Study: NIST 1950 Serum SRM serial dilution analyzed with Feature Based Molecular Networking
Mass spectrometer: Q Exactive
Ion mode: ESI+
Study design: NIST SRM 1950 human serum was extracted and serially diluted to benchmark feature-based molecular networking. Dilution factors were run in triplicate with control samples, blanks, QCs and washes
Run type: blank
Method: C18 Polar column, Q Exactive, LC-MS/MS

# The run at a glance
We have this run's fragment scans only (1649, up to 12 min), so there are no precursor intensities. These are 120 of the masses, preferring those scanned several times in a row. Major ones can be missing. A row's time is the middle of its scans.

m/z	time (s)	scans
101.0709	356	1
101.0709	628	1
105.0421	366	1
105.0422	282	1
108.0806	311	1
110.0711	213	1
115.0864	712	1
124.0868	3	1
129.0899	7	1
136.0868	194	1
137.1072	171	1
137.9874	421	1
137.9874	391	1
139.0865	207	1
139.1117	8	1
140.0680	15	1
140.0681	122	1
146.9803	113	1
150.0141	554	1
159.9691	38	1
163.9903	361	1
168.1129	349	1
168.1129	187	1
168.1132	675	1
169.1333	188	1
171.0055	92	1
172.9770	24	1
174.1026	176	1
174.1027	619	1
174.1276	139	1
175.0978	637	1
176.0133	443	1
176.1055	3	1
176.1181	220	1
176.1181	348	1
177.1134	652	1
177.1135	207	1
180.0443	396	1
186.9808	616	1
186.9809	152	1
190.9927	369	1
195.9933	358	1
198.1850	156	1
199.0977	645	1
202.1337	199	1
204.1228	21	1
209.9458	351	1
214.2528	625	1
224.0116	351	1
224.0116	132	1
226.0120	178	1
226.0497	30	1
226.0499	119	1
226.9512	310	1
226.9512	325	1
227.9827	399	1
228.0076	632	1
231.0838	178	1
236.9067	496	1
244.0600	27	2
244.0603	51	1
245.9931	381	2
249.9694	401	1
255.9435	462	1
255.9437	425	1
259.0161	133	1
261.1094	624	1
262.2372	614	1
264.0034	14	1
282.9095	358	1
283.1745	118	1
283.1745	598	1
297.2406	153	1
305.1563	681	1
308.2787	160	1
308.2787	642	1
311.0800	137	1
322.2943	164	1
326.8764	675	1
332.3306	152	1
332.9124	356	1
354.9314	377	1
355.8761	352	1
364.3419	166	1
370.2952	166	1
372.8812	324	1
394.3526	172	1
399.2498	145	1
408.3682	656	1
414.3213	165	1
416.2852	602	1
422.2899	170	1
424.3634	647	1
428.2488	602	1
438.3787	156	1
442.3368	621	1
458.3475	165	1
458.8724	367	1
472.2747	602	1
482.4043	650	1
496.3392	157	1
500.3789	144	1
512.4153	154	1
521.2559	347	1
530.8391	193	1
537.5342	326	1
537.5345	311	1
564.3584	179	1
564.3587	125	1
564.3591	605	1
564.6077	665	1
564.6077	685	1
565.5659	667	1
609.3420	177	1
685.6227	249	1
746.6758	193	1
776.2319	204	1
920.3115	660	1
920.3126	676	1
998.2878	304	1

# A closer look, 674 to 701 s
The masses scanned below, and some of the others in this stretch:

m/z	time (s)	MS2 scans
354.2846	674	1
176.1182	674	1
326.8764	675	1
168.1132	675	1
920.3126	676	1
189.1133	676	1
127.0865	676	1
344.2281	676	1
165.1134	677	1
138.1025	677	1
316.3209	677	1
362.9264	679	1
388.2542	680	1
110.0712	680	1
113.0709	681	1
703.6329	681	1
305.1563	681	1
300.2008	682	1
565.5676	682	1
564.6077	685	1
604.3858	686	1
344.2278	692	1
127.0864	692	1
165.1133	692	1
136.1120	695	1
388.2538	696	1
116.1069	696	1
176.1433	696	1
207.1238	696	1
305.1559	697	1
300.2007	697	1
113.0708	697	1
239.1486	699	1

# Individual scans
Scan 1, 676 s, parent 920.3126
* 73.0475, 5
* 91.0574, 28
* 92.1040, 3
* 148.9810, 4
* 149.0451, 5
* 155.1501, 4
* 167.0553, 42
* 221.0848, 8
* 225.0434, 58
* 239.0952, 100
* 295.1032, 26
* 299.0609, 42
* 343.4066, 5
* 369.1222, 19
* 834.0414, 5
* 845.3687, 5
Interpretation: Reads as siloxane background ion.

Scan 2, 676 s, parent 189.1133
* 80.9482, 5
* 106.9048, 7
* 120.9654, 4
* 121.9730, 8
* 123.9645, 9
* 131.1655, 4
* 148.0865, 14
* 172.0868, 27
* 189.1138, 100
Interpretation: Composition C10H13N4+; not identified further.
Peak assignments: 148.0865: C8H10N3+ loss of C2H3N | 172.0868: C10H10N3+ loss of NH3 | 189.1138: C10H13N4+ (precursor)

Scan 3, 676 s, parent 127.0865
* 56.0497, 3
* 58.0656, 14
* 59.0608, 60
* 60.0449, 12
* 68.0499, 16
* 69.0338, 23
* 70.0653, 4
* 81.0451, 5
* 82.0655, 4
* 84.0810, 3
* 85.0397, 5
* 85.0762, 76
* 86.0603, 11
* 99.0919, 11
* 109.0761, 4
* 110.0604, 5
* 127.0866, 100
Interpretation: Composition C6H11N2O+; not identified further.
Peak assignments: 58.0656: C3H8N+ loss of C3H3NO | 59.0608: C2H7N2+ loss of C4H4O | 60.0449: C2H6NO+ loss of C4H5N | 68.0499: C4H6N+ loss of C2H5NO | 69.0338: C4H5O+ loss of C2H6N2 | 70.0653: C4H8N+ loss of C2H3NO | 81.0451: C4H5N2+ loss of C2H6O | 82.0655: C5H8N+ loss of CH3NO | 84.0810: C5H10N+ loss of HNCO | 85.0397: C3H5N2O+ loss of C3H6 | 85.0762: C4H9N2+ loss of C2H2O | 86.0603: C4H8NO+ loss of C2H3N | 99.0919: C5H11N2+ loss of CO | 109.0761: C6H9N2+ loss of H2O | 110.0604: C6H8NO+ loss of NH3 | 127.0866: C6H11N2O+ (precursor)

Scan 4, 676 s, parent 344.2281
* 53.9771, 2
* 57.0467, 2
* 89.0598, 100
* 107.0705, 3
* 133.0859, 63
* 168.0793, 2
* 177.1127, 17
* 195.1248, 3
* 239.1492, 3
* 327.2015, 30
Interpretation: heptaethylene glycol, OCCOCCOCCOCCOCCOCCOCCO or a close isomer (C14H30O8, [M+NH4]+).
Structure candidates for C14H30O8 [M+NH4]+, most likely first: 0.48 heptaethylene glycol, OCCOCCOCCOCCOCCOCCOCCO | 0.52 not listed
Peak assignments: 89.0598: C4H9O2+ | 133.0859: C6H13O3+ | 177.1127: C8H17O4+ | 327.2015: C14H31O8+ loss of NH3

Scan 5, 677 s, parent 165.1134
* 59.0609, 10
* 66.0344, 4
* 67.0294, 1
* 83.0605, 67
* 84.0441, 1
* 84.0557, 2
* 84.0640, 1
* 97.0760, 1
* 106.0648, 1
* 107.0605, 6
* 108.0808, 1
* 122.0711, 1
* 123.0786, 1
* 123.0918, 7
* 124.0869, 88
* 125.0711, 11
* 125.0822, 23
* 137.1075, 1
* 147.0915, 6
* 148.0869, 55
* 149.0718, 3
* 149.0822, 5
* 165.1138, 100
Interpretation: Composition C8H13N4+; not identified further.
Peak assignments: 59.0609: C2H7N2+ | 66.0344: C4H4N+ loss of C4H9N3 | 83.0605: C4H7N2+ loss of C4H6N2 | 107.0605: C6H7N2+ loss of C2H6N2 | 123.0918: C7H11N2+ loss of CH2N2 | 124.0869: C6H10N3+ loss of C2H3N | 125.0822: C5H9N4+ loss of C3H4 | 148.0869: C8H10N3+ loss of NH3 | 149.0822: C7H9N4+ loss of CH4 | 165.1138: C8H13N4+ (precursor)

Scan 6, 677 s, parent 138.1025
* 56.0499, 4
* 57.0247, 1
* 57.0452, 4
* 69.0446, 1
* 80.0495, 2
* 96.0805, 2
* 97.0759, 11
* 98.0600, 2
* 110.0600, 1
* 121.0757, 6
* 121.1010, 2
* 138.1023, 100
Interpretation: Composition C7H12N3+; not identified further.
Peak assignments: 56.0499: C3H6N+ loss of C4H6N2 | 57.0452: C2H5N2+ loss of C5H7N | 69.0446: C3H5N2+ loss of C4H7N | 80.0495: C5H6N+ loss of C2H6N2 | 96.0805: C6H10N+ loss of CH2N2 | 97.0759: C5H9N2+ loss of C2H3N | 121.0757: C7H9N2+ loss of NH3 | 138.1023: C7H12N3+ (precursor)

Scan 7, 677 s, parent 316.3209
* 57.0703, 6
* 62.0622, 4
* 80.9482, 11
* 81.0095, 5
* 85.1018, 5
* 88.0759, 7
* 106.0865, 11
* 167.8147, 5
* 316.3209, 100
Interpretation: Composition C19H42NO2+; not identified further.
Peak assignments: 57.0703: C4H9+ | 85.1018: C6H13+ | 316.3209: C19H42NO2+ (precursor)

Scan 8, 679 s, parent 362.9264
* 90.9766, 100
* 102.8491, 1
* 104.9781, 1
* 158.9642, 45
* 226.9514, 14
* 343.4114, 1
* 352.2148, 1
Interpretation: Reads as salt cluster ion.

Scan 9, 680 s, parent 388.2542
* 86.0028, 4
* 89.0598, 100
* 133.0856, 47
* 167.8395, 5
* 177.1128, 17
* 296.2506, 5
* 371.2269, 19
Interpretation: Octaethylene glycol, OCCOCCOCCOCCOCCOCCOCCOCCO or a close isomer (C16H34O9, [M+NH4]+).
Structure candidates for C16H34O9 [M+NH4]+, most likely first: 0.45 Octaethylene glycol, OCCOCCOCCOCCOCCOCCOCCOCCO | 0.55 not listed
Peak assignments: 89.0598: C4H9O2+ | 133.0856: C6H13O3+ | 177.1128: C8H17O4+ | 371.2269: C16H35O9+ loss of NH3

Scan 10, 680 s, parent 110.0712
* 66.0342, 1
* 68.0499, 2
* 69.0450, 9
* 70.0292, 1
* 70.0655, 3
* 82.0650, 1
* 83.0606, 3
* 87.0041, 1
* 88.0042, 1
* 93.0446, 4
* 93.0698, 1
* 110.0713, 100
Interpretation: Composition C5H8N3+; not identified further.
Peak assignments: 66.0342: C4H4N+ loss of CH4N2 | 68.0499: C4H6N+ loss of CH2N2 | 69.0450: C3H5N2+ loss of C2H3N | 70.0655: C4H8N+ loss of CN2 | 83.0606: C4H7N2+ loss of HCN | 93.0446: C5H5N2+ loss of NH3 | 110.0713: C5H8N3+ (precursor)

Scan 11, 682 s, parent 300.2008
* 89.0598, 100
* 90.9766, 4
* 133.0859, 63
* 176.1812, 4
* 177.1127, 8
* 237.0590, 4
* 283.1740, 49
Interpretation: Hexaethylene glycol, OCCOCCOCCOCCOCCOCCO or a close isomer (C12H26O7, [M+NH4]+). Likely class: Organooxygen compounds.
Structure candidates for C12H26O7 [M+NH4]+, most likely first: 0.47 Hexaethylene glycol, OCCOCCOCCOCCOCCOCCO | 0.53 not listed
Peak assignments: 89.0598: C4H9O2+ | 133.0859: C6H13O3+ | 283.1740: C12H27O7+ loss of NH3

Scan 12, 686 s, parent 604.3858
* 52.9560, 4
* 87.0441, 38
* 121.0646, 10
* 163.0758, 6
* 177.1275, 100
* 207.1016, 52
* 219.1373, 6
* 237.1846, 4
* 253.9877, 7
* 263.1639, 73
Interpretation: Cc1cc(CCC(=O)OCCOCCOCCOC(=O)CCc2cc(C)c(O)c(C(C)(C)C)c2)cc(C(C)(C)C)c1O or a close isomer (C34H50O8, [M+NH4]+).
Structure candidates for C34H50O8 [M+NH4]+, most likely first: 0.42 Cc1cc(CCC(=O)OCCOCCOCCOC(=O)CCc2cc(C)c(O)c(C(C)(C)C)c2)cc(C(C)(C)C)c1O | 0.58 not listed
Peak assignments: 87.0441: C4H7O2+ | 121.0646: C8H9O+ | 163.0758: C10H11O2+ | 177.1275: C12H17O+ | 207.1016: C12H15O3+ | 219.1373: C14H19O2+ | 237.1846: C15H25O2+ | 263.1639: C16H23O3+

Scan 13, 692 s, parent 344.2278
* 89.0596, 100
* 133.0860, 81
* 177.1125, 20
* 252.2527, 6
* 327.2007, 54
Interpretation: heptaethylene glycol, OCCOCCOCCOCCOCCOCCOCCO or a close isomer (C14H30O8, [M+NH4]+).
Structure candidates for C14H30O8 [M+NH4]+, most likely first: 0.48 heptaethylene glycol, OCCOCCOCCOCCOCCOCCOCCO | 0.52 not listed
Peak assignments: 89.0596: C4H9O2+ | 133.0860: C6H13O3+ | 177.1125: C8H17O4+ | 327.2007: C14H31O8+ loss of NH3

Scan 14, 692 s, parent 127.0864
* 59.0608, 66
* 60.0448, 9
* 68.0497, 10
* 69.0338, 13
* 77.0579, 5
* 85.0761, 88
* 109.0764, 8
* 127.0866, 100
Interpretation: C6H11N2O+; most likely C6H10N2O as [M+H]+. No structure assigned.
Structure candidates for C6H10N2O [M+H]+, most likely first: 0.20 2,4-dimethyl-4,5-dihydro-1H-pyrimidin-6-one, CC1=NC(C)CC(=O)N1 | 0.07 2,5-dimethyl-4,5-dihydro-1H-pyrimidin-6-one, CC1=NCC(C)C(=O)N1 | 0.73 not listed
Peak assignments: 59.0608: C2H7N2+ loss of C4H4O | 60.0448: C2H6NO+ loss of C4H5N | 68.0497: C4H6N+ loss of C2H5NO | 69.0338: C4H5O+ loss of C2H6N2 | 85.0761: C4H9N2+ loss of C2H2O | 109.0764: C6H9N2+ loss of H2O | 127.0866: C6H11N2O+ (precursor)

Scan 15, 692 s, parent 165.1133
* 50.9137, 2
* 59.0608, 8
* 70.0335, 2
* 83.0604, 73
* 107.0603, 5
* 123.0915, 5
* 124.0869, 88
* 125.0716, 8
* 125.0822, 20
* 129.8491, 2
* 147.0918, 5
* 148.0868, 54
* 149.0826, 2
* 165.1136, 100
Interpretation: Composition C8H13N4+; not identified further.
Peak assignments: 59.0608: C2H7N2+ | 83.0604: C4H7N2+ loss of C4H6N2 | 107.0603: C6H7N2+ loss of C2H6N2 | 123.0915: C7H11N2+ loss of CH2N2 | 124.0869: C6H10N3+ loss of C2H3N | 125.0822: C5H9N4+ loss of C3H4 | 148.0868: C8H10N3+ loss of NH3 | 165.1136: C8H13N4+ (precursor)

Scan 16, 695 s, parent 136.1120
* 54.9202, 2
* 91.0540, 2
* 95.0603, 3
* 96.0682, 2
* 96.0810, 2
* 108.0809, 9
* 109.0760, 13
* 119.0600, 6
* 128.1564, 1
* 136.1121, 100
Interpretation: Composition C9H14N+; not identified further.

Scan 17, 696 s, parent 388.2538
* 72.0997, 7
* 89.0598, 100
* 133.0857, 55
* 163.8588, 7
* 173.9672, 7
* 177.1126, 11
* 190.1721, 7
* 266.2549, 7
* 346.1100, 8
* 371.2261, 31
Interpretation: Octaethylene glycol, OCCOCCOCCOCCOCCOCCOCCOCCO or a close isomer (C16H34O9, [M+NH4]+). Likely class: Organooxygen compounds.
Structure candidates for C16H34O9 [M+NH4]+, most likely first: 0.44 Octaethylene glycol, OCCOCCOCCOCCOCCOCCOCCOCCO | 0.56 not listed
Peak assignments: 89.0598: C4H9O2+ | 133.0857: C6H13O3+ | 177.1126: C8H17O4+ | 371.2261: C16H35O9+ loss of NH3

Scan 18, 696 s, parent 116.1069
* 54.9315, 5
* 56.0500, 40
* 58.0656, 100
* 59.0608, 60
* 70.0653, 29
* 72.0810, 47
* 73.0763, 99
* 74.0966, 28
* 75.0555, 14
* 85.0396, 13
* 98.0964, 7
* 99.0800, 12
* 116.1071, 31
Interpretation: Composition C6H14NO+; not identified further.
Peak assignments: 56.0500: C3H6N+ loss of C3H8O | 58.0656: C3H8N+ loss of C3H6O | 70.0653: C4H8N+ loss of C2H6O | 72.0810: C4H10N+ loss of C2H4O | 74.0966: C4H12N+ loss of C2H2O | 98.0964: C6H12N+ loss of H2O | 99.0800: C6H11O+ loss of NH3 | 116.1071: C6H14NO+ (precursor)

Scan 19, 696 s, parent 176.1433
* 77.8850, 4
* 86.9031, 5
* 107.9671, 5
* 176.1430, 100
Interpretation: Ion formula probably C12H18N+.

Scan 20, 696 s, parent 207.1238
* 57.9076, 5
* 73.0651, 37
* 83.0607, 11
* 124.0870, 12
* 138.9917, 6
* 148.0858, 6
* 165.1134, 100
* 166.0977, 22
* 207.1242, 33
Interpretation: Composition C10H15N4O+; not identified further.
Peak assignments: 73.0651: C4H9O+ | 83.0607: C4H7N2+ | 124.0870: C6H10N3+ loss of C4H5NO | 165.1134: C8H13N4+ loss of C2H2O | 166.0977: C8H12N3O+ loss of C2H3N | 207.1242: C10H15N4O+ (precursor)

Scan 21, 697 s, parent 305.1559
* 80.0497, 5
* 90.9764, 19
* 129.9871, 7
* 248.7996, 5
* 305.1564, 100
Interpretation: Composition C12H26NaO7+; not identified further. Another ion of the same compound would help confirm this.

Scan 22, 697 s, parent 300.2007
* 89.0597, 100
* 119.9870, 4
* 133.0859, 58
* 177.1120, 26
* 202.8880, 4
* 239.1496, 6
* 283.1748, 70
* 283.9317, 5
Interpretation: Hexaethylene glycol, OCCOCCOCCOCCOCCOCCO or a close isomer (C12H26O7, [M+NH4]+). Likely class: Organooxygen compounds.
Structure candidates for C12H26O7 [M+NH4]+, most likely first: 0.47 Hexaethylene glycol, OCCOCCOCCOCCOCCOCCO | 0.53 not listed
Peak assignments: 89.0597: C4H9O2+ | 133.0859: C6H13O3+ | 239.1496: C10H23O6+ loss of C2H7NO | 283.1748: C12H27O7+ loss of NH3

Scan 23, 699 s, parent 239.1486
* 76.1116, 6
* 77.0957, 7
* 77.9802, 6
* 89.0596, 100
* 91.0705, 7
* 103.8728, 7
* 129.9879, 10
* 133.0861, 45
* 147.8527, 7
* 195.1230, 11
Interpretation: Tentatively pentaethylene glycol, OCCOCCOCCOCCOCCO (C10H22O6, [M+H]+).
Structure candidates for C10H22O6 [M+H]+, most likely first: 0.57 pentaethylene glycol, OCCOCCOCCOCCOCCO | 0.43 not listed
Peak assignments: 89.0596: C4H9O2+ | 133.0861: C6H13O3+ | 195.1230: C8H19O5+ loss of C2H4O

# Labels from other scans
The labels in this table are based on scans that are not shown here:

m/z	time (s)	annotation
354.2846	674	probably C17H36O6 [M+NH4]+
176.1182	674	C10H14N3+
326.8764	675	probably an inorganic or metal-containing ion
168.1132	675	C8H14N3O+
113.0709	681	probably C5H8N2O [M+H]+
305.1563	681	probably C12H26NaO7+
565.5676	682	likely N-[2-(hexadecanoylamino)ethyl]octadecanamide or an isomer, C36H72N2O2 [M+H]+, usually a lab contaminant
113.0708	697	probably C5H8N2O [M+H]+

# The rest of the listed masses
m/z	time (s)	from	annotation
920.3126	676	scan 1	probably a siloxane background ion
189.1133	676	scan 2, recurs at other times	C10H13N4+ (perhaps background, or a peak's tail)
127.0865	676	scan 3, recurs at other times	C6H11N2O+ (perhaps background, or a peak's tail)
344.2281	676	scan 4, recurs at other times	heptaethylene glycol or an isomer, C14H30O8 [M+NH4]+, usually a lab contaminant (perhaps background, or a peak's tail)
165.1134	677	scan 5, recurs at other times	C8H13N4+ (perhaps background, or a peak's tail)
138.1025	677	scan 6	C7H12N3+
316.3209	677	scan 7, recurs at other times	C19H42NO2+ (perhaps background, or a peak's tail)
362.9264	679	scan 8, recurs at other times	probably a salt cluster ion (perhaps background, or a peak's tail)
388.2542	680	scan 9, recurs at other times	Octaethylene glycol or an isomer, C16H34O9 [M+NH4]+, usually a lab contaminant (perhaps background, or a peak's tail)
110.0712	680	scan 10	C5H8N3+
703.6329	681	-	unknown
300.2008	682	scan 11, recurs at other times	Hexaethylene glycol or an isomer, C12H26O7 [M+NH4]+, usually a lab contaminant (perhaps background, or a peak's tail)
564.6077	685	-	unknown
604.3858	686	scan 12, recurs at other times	Cc1cc(CCC(=O)OCCOCCOCCOC(=O)CCc2cc(C)c(O)c(C(C)(C)C)c2)cc(C(C)(C)C)c1O or an isomer, C34H50O8 [M+NH4]+, usually a lab contaminant (perhaps background, or a peak's tail)
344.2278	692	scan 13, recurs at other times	heptaethylene glycol or an isomer, C14H30O8 [M+NH4]+, usually a lab contaminant (perhaps background, or a peak's tail)
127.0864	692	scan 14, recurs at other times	probably C6H10N2O [M+H]+ (perhaps background, or a peak's tail)
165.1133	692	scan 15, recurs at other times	C8H13N4+ (perhaps background, or a peak's tail)
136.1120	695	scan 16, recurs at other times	probably C9H14N+ (perhaps background, or a peak's tail)
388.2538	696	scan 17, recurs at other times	Octaethylene glycol or an isomer, C16H34O9 [M+NH4]+, usually a lab contaminant (perhaps background, or a peak's tail)
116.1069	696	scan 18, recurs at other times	C6H14NO+ (perhaps background, or a peak's tail)
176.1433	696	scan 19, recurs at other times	tentatively C12H18N+ (perhaps background, or a peak's tail)
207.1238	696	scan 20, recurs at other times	C10H15N4O+ (perhaps background, or a peak's tail)
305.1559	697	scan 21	probably C12H26NaO7+
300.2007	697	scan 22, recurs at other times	Hexaethylene glycol or an isomer, C12H26O7 [M+NH4]+, usually a lab contaminant (perhaps background, or a peak's tail)
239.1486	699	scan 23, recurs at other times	tentatively pentaethylene glycol, C10H22O6 [M+H]+, usually a lab contaminant (perhaps background, or a peak's tail)